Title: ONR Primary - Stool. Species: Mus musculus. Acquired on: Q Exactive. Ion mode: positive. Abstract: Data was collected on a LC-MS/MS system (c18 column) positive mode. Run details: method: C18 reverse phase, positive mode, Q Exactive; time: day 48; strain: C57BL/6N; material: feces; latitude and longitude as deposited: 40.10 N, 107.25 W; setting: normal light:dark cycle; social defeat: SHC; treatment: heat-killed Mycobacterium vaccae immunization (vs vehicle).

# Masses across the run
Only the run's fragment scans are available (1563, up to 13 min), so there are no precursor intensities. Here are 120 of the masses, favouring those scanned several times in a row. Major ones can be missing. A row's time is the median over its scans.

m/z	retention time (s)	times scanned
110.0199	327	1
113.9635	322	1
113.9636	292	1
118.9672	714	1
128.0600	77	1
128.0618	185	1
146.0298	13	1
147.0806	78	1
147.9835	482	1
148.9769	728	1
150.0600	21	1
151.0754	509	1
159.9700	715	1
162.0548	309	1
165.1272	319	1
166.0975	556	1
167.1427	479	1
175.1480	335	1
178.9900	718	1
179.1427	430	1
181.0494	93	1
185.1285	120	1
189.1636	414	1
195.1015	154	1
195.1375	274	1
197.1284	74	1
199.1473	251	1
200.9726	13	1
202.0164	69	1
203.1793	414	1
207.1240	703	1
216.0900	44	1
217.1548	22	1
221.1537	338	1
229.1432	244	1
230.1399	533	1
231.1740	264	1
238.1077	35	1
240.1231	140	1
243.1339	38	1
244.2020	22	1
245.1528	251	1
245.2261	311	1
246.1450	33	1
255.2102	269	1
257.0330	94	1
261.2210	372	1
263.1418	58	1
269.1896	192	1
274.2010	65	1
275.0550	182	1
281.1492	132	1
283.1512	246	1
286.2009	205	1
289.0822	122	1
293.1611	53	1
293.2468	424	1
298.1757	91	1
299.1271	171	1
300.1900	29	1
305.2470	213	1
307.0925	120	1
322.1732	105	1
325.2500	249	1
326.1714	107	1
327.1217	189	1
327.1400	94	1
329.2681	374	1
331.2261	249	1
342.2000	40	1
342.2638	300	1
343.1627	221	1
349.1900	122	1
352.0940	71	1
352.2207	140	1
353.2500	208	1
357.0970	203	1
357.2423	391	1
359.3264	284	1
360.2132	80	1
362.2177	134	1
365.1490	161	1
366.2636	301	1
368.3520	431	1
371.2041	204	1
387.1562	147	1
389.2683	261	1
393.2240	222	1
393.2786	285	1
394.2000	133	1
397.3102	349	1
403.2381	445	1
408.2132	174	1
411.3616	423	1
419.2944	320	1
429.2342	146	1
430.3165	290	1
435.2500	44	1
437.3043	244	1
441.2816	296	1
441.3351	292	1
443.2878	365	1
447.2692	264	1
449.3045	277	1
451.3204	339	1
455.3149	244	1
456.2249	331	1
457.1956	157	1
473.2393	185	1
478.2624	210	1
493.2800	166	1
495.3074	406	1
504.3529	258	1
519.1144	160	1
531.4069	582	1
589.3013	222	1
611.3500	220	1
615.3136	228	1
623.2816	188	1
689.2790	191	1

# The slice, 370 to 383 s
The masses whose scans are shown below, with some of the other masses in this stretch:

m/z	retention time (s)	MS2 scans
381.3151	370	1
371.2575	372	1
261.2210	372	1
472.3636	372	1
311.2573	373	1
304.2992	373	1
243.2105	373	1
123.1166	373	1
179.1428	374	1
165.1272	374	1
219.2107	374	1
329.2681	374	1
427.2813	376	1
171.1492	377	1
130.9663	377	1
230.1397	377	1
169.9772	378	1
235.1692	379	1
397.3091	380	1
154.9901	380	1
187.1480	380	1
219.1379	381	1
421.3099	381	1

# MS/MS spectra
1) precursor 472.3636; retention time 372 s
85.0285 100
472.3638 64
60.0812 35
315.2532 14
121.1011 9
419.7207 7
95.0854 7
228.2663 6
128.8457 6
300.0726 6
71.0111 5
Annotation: [M+H]+ of CAR 19:1;O2, C26H49NO6 (rule-based lipid annotation). Only the carbons, unsaturation and extra oxygens of the chain are known.
Fragment ions:
472.3638 = precursor
315.2532 = C18H35O4+
121.1011 = C9H13+
95.0854 = C7H11+
85.0285 = C4H5O2+
60.0812 = C3H10N+

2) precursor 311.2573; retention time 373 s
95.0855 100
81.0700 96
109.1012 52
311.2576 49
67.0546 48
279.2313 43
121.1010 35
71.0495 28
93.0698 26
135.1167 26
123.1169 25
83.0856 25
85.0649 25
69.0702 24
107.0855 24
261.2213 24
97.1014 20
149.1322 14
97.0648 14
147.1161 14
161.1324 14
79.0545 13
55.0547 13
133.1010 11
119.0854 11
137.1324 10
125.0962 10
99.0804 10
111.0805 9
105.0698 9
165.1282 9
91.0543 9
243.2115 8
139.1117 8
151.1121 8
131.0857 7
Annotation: The ion is C19H35O3+.
Fragment ions:
311.2576 = precursor
279.2313 = C18H31O2+ (loss of CH4O)
261.2213 = C18H29O+
243.2115 = C18H27+
165.1282 = C11H17O+
161.1324 = C12H17+
151.1121 = C10H15O+
149.1322 = C11H17+
147.1161 = C11H15+
139.1117 = C9H15O+
137.1324 = C10H17+
135.1167 = C10H15+
133.1010 = C10H13+
131.0857 = C10H11+
125.0962 = C8H13O+
123.1169 = C9H15+
121.1010 = C9H13+
119.0854 = C9H11+
111.0805 = C7H11O+
109.1012 = C8H13+
107.0855 = C8H11+
105.0698 = C8H9+
99.0804 = C6H11O+
97.1014 = C7H13+
97.0648 = C6H9O+
95.0855 = C7H11+
93.0698 = C7H9+
91.0543 = C7H7+
85.0649 = C5H9O+
83.0856 = C6H11+
81.0700 = C6H9+
79.0545 = C6H7+
71.0495 = C4H7O+
69.0702 = C5H9+
67.0546 = C5H7+
55.0547 = C4H7+

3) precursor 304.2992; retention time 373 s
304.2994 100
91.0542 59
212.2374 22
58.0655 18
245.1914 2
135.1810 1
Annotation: Benzododecinium, CCCCCCCCCCCC[N+](C)(C)Cc1ccccc1 or a close isomer (C21H38N, [M]+). Class: Benzene and substituted derivatives.
Fragment ions:
304.2994 = precursor
212.2374 = C14H30N+ (loss of C7H8)
91.0542 = C7H7+
58.0655 = C3H8N+

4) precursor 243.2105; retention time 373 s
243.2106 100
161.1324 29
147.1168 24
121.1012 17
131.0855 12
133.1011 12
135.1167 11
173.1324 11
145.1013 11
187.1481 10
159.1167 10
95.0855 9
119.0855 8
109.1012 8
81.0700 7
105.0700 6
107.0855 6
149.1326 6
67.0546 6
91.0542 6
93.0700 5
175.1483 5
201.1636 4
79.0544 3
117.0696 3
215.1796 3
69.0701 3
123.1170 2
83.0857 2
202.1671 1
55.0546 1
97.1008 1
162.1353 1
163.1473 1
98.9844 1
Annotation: The ion is C18H27+.
Fragment ions:
243.2106 = precursor
215.1796 = C16H23+ (loss of C2H4)
201.1636 = C15H21+ (loss of C3H6)
187.1481 = C14H19+ (loss of C4H8)
175.1483 = C13H19+ (loss of C5H8)
173.1324 = C13H17+ (loss of C5H10)
161.1324 = C12H17+ (loss of C6H10)
159.1167 = C12H15+ (loss of C6H12)
149.1326 = C11H17+ (loss of C7H10)
147.1168 = C11H15+ (loss of C7H12)
145.1013 = C11H13+ (loss of C7H14)
135.1167 = C10H15+
133.1011 = C10H13+
131.0855 = C10H11+
123.1170 = C9H15+
121.1012 = C9H13+
119.0855 = C9H11+
117.0696 = C9H9+
109.1012 = C8H13+
107.0855 = C8H11+
105.0700 = C8H9+
95.0855 = C7H11+
93.0700 = C7H9+
91.0542 = C7H7+
83.0857 = C6H11+
81.0700 = C6H9+
79.0544 = C6H7+
69.0701 = C5H9+
67.0546 = C5H7+
Structure candidates for C18H28O [M+H-H2O]+, most likely first:
CCC=CCC=CCC=CC=CC(O)CC=CCC (in silico): 4%
CCC=CCC=CC=CC(O)CC=CCC=CCC (in silico): 3%
CCC=CCC=CCC=CCC=CC=CC(O)CC (in silico): 3%
none of these: 90%

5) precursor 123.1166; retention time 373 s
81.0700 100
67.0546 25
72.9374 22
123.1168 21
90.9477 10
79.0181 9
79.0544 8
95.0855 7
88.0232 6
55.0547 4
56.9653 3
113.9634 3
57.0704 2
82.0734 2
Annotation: The ion is C9H15+.
Fragment ions:
123.1168 = precursor
95.0855 = C7H11+ (loss of C2H4)
81.0700 = C6H9+ (loss of C3H6)
79.0544 = C6H7+ (loss of C3H8)
67.0546 = C5H7+ (loss of C4H8)

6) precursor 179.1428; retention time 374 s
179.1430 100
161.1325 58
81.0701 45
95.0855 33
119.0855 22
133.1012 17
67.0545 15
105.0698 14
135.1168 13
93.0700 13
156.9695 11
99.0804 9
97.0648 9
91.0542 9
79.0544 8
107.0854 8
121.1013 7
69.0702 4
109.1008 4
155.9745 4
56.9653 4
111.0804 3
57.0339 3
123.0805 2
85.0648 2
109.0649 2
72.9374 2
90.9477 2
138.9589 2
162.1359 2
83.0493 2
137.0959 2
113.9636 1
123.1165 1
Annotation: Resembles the [M+H-2H2O]+ spectrum of 12-Hydroxy lauric acid (O=C(O)CCCCCCCCCCCO, m/z 181.1587); the precursor differs by -H2. That gives C12H19O+. The scaffold is a hypothesis.
Fragment ions:
179.1430 = precursor
161.1325 = C12H17+ (loss of H2O)
137.0959 = C9H13O+ (loss of C3H6)
135.1168 = C10H15+ (loss of C2H4O)
133.1012 = C10H13+ (loss of C2H6O)
123.1165 = C9H15+ (loss of C3H4O)
123.0805 = C8H11O+ (loss of C4H8)
121.1013 = C9H13+ (loss of C3H6O)
119.0855 = C9H11+ (loss of C3H8O)
111.0804 = C7H11O+ (loss of C5H8)
109.1008 = C8H13+ (loss of C4H6O)
109.0649 = C7H9O+ (loss of C5H10)
107.0854 = C8H11+ (loss of C4H8O)
105.0698 = C8H9+ (loss of C4H10O)
99.0804 = C6H11O+ (loss of C6H8)
97.0648 = C6H9O+ (loss of C6H10)
95.0855 = C7H11+ (loss of C5H8O)
93.0700 = C7H9+ (loss of C5H10O)
91.0542 = C7H7+ (loss of C5H12O)
85.0648 = C5H9O+ (loss of C7H10)
83.0493 = C5H7O+ (loss of C7H12)
81.0701 = C6H9+ (loss of C6H10O)
79.0544 = C6H7+
69.0702 = C5H9+
67.0545 = C5H7+
57.0339 = C3H5O+

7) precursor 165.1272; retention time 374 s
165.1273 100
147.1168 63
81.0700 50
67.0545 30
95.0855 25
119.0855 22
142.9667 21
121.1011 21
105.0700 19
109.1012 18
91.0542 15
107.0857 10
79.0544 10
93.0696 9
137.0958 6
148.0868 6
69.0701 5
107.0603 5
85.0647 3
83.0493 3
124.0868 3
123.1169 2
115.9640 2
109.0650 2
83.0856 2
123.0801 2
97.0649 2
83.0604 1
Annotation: The ion is C11H17O+. Class: Organooxygen compounds.
Fragment ions:
165.1273 = precursor
147.1168 = C11H15+ (loss of H2O)
137.0958 = C9H13O+ (loss of C2H4)
121.1011 = C9H13+ (loss of C2H4O)
119.0855 = C9H11+ (loss of C2H6O)
109.1012 = C8H13+ (loss of C3H4O)
107.0857 = C8H11+ (loss of C3H6O)
105.0700 = C8H9+ (loss of C3H8O)
95.0855 = C7H11+ (loss of C4H6O)
93.0696 = C7H9+ (loss of C4H8O)
91.0542 = C7H7+ (loss of C4H10O)
85.0647 = C5H9O+ (loss of C6H8)
83.0493 = C5H7O+ (loss of C6H10)
81.0700 = C6H9+ (loss of C5H8O)
79.0544 = C6H7+ (loss of C5H10O)
69.0701 = C5H9+ (loss of C6H8O)
67.0545 = C5H7+ (loss of C6H10O)

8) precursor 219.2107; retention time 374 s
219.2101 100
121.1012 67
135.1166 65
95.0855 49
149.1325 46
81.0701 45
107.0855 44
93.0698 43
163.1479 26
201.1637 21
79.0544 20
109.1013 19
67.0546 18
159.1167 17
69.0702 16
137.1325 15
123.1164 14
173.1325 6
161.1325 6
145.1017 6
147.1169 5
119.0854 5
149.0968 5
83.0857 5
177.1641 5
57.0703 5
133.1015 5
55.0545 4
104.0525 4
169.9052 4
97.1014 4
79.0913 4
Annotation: The ion is C16H27+.
Fragment ions:
219.2101 = precursor
177.1641 = C13H21+ (loss of C3H6)
163.1479 = C12H19+ (loss of C4H8)
161.1325 = C12H17+ (loss of C4H10)
149.1325 = C11H17+ (loss of C5H10)
147.1169 = C11H15+ (loss of C5H12)
137.1325 = C10H17+ (loss of C6H10)
135.1166 = C10H15+ (loss of C6H12)
133.1015 = C10H13+ (loss of C6H14)
123.1164 = C9H15+ (loss of C7H12)
121.1012 = C9H13+ (loss of C7H14)
119.0854 = C9H11+
109.1013 = C8H13+
107.0855 = C8H11+
97.1014 = C7H13+
95.0855 = C7H11+
93.0698 = C7H9+
83.0857 = C6H11+
81.0701 = C6H9+
79.0544 = C6H7+
69.0702 = C5H9+
67.0546 = C5H7+
57.0703 = C4H9+
55.0545 = C4H7+

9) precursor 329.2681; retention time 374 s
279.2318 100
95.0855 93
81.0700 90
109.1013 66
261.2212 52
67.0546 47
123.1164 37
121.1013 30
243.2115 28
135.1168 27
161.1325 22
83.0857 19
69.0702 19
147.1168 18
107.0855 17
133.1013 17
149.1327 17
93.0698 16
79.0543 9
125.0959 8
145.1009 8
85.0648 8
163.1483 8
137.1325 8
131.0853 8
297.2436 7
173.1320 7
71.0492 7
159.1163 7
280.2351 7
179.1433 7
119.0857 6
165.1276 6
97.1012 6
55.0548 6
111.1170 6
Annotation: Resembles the [M+H-H2O]+ spectrum of FA 18:1;O methyl ester (m/z 295.2632); the precursor differs by +H2O2. Ion formula C19H37O4+. The formula is firmer than the structure.
Fragment ions:
297.2436 = C18H33O3+ (loss of CH4O)
279.2318 = C18H31O2+
179.1433 = C12H19O+
165.1276 = C11H17O+
163.1483 = C12H19+
161.1325 = C12H17+
149.1327 = C11H17+
147.1168 = C11H15+
137.1325 = C10H17+
135.1168 = C10H15+
133.1013 = C10H13+
125.0959 = C8H13O+
123.1164 = C9H15+
121.1013 = C9H13+
119.0857 = C9H11+
111.1170 = C8H15+
109.1013 = C8H13+
107.0855 = C8H11+
97.1012 = C7H13+
95.0855 = C7H11+
93.0698 = C7H9+
83.0857 = C6H11+
81.0700 = C6H9+
79.0543 = C6H7+
69.0702 = C5H9+
67.0546 = C5H7+
55.0548 = C4H7+

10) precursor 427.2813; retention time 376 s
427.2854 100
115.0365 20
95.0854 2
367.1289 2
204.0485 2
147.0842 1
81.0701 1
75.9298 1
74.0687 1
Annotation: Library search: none. Candidate ion formulas, none certain: C25H40NaO4+, score 0.08. Fragments with one fitting formula: 95.0854 C7H11+, 81.0701 C6H9+.

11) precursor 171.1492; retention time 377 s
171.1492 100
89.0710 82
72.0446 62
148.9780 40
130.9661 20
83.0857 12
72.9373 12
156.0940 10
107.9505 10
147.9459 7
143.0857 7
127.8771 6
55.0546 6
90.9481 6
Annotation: [M+H]+ of C9H18N2O; best candidate, uncertain: 3-Cyclohexyl-1,1-dimethylurea, CN(C)C(=O)NC1CCCCC1.
Fragment ions:
171.1492 = precursor
89.0710 = C3H9N2O+ (loss of C6H10)
83.0857 = C6H11+ (loss of C3H8N2O)
72.0446 = C3H6NO+ (loss of C6H13N)
55.0546 = C4H7+
Structure candidates for C9H18N2O [M+H]+, most likely first:
3-Cyclohexyl-1,1-dimethylurea, CN(C)C(=O)NC1CCCCC1: 55%
none of these: 45%

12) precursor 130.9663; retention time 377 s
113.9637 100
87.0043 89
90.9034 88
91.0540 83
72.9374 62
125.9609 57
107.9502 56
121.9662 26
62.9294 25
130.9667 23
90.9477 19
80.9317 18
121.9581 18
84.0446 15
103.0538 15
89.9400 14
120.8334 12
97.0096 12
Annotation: Likely inorganic or metal-containing ion.

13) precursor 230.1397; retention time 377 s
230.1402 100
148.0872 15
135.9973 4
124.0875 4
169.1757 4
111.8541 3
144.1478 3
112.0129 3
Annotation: Ion formula probably C12H16N5+. A better scan would help confirm this.
Fragment ions:
230.1402 = precursor
148.0872 = C8H10N3+ (loss of C4H6N2)
124.0875 = C6H10N3+

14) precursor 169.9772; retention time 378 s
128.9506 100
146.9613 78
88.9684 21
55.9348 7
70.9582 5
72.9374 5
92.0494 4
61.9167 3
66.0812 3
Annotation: Likely inorganic or metal-containing ion.

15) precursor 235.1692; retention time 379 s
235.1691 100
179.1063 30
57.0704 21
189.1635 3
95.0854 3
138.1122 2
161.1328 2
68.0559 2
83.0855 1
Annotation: The ion is C15H23O2+.
Fragment ions:
235.1691 = precursor
189.1635 = C14H21+ (loss of CH2O2)
179.1063 = C11H15O2+ (loss of C4H8)
161.1328 = C12H17+ (loss of C3H6O2)
95.0854 = C7H11+
83.0855 = C6H11+
57.0704 = C4H9+

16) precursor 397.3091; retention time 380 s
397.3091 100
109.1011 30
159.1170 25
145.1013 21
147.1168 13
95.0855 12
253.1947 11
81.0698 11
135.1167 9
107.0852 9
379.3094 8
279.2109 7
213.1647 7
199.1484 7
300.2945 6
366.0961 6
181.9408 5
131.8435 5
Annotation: The ion is C27H41O2+.
Fragment ions:
397.3091 = precursor
279.2109 = C21H27+
253.1947 = C19H25+
213.1647 = C16H21+
199.1484 = C15H19+
159.1170 = C12H15+
147.1168 = C11H15+
145.1013 = C11H13+
135.1167 = C10H15+
109.1011 = C8H13+
107.0852 = C8H11+
95.0855 = C7H11+
81.0698 = C6H9+

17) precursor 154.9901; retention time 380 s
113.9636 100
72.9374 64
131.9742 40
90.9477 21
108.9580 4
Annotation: Likely inorganic or metal-containing ion.

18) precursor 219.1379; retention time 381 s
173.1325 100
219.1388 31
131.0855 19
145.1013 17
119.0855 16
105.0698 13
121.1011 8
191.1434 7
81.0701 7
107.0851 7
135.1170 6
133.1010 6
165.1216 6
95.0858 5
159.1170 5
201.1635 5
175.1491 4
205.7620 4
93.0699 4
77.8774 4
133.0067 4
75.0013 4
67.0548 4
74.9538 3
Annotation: The ion is C14H19O2+.
Fragment ions:
219.1388 = precursor
191.1434 = C13H19O+ (loss of CO)
175.1491 = C13H19+ (loss of CO2)
173.1325 = C13H17+ (loss of CH2O2)
159.1170 = C12H15+ (loss of C2H4O2)
145.1013 = C11H13+ (loss of C3H6O2)
135.1170 = C10H15+ (loss of C4H4O2)
133.1010 = C10H13+ (loss of C4H6O2)
131.0855 = C10H11+ (loss of C4H8O2)
121.1011 = C9H13+ (loss of C5H6O2)
119.0855 = C9H11+
107.0851 = C8H11+
105.0698 = C8H9+
95.0858 = C7H11+
81.0701 = C6H9+

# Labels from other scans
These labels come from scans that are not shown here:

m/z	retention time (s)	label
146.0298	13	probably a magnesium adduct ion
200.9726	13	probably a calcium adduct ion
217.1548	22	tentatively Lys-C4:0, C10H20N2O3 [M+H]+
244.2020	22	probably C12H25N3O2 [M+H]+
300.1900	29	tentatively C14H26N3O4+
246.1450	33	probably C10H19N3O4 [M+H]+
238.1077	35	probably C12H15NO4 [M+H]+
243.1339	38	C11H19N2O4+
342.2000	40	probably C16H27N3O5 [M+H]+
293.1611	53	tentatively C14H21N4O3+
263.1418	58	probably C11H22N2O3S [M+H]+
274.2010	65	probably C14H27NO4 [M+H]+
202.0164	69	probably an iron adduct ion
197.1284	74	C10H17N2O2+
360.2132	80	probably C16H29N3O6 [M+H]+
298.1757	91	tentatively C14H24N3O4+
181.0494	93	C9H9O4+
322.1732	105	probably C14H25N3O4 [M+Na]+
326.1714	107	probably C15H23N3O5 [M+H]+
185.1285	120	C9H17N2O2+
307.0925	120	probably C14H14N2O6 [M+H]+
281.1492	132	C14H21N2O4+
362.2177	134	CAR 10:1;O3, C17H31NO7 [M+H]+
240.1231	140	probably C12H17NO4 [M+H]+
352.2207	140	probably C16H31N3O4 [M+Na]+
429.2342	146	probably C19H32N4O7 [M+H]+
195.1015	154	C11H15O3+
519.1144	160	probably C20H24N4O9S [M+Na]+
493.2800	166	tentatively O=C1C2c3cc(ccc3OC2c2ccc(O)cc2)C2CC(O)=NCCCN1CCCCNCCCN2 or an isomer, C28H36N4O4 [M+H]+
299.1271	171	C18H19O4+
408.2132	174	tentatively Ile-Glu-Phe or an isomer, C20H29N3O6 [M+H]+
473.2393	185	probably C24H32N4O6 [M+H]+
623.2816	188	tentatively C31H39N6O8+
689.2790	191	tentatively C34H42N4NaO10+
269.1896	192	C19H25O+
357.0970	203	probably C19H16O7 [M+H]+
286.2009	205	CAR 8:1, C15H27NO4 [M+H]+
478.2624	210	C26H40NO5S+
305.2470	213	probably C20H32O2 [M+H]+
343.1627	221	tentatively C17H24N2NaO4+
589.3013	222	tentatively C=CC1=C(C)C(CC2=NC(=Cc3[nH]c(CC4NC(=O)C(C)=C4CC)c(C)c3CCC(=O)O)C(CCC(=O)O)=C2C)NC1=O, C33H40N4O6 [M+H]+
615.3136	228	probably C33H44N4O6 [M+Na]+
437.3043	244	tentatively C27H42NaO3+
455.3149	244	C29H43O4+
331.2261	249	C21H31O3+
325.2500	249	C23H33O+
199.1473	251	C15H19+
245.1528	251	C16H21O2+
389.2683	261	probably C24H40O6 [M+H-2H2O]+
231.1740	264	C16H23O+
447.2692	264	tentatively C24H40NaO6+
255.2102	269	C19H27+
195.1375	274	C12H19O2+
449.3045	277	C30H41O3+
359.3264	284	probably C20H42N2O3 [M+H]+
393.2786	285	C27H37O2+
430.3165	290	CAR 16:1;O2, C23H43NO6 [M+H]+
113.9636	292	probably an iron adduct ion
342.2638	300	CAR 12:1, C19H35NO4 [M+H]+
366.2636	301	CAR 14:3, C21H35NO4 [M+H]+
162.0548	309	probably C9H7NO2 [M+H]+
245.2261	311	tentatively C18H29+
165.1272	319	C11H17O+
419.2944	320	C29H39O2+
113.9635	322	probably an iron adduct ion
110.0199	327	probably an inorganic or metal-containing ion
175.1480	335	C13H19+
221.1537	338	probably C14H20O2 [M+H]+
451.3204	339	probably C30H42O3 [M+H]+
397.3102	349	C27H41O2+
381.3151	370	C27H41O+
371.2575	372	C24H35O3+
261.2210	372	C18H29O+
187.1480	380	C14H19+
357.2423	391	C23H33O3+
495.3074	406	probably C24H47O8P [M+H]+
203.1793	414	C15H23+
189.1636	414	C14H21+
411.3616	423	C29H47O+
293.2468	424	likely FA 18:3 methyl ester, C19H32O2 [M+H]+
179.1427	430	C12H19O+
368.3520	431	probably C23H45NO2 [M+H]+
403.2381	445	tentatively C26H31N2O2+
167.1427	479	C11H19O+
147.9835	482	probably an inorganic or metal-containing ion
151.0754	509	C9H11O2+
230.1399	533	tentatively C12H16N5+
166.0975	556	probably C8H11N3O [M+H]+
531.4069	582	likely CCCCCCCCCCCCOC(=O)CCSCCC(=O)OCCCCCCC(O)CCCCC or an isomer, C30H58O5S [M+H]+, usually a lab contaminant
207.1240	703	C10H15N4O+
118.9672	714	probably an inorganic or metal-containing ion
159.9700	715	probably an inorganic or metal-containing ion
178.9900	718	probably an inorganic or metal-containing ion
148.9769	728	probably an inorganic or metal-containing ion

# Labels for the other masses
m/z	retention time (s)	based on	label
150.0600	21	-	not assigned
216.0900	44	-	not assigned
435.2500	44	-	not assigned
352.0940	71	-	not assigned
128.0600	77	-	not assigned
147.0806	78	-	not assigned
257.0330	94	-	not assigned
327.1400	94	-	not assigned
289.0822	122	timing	probably [M+H-H2O]+ of the molecule that gives 307.0925 (C14H14N2O6)
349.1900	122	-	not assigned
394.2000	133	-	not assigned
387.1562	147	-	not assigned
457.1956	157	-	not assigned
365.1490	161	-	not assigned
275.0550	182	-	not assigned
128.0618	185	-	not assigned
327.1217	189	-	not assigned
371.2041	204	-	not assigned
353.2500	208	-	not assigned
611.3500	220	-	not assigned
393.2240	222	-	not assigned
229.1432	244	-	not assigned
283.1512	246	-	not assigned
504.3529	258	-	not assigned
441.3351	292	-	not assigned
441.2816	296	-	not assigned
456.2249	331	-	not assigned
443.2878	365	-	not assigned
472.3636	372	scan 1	CAR 19:1;O2, C26H49NO6 [M+H]+
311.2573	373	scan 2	C19H35O3+
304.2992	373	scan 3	Benzododecinium or an isomer, C21H38N [M]+, usually a lab contaminant
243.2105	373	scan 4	C18H27+
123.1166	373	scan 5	C9H15+
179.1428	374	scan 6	C12H19O+
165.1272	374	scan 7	C11H17O+
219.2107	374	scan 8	C16H27+
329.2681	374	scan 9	C19H37O4+
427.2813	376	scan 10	not assigned
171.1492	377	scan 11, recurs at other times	tentatively 3-Cyclohexyl-1,1-dimethylurea, C9H18N2O [M+H]+ (perhaps background, or a peak's tail)
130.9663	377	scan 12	probably an inorganic or metal-containing ion
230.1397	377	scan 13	tentatively C12H16N5+
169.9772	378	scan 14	probably an inorganic or metal-containing ion
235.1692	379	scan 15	C15H23O2+
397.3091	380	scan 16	C27H41O2+
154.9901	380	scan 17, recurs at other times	probably an inorganic or metal-containing ion (perhaps background, or a peak's tail)
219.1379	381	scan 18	C14H19O2+
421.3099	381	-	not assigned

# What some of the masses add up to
- At 120 s, 2 masses probably come from one molecule, C14H14N2O6: 307.0925 [M+H]+ and 289.0822 [M+H-H2O]+.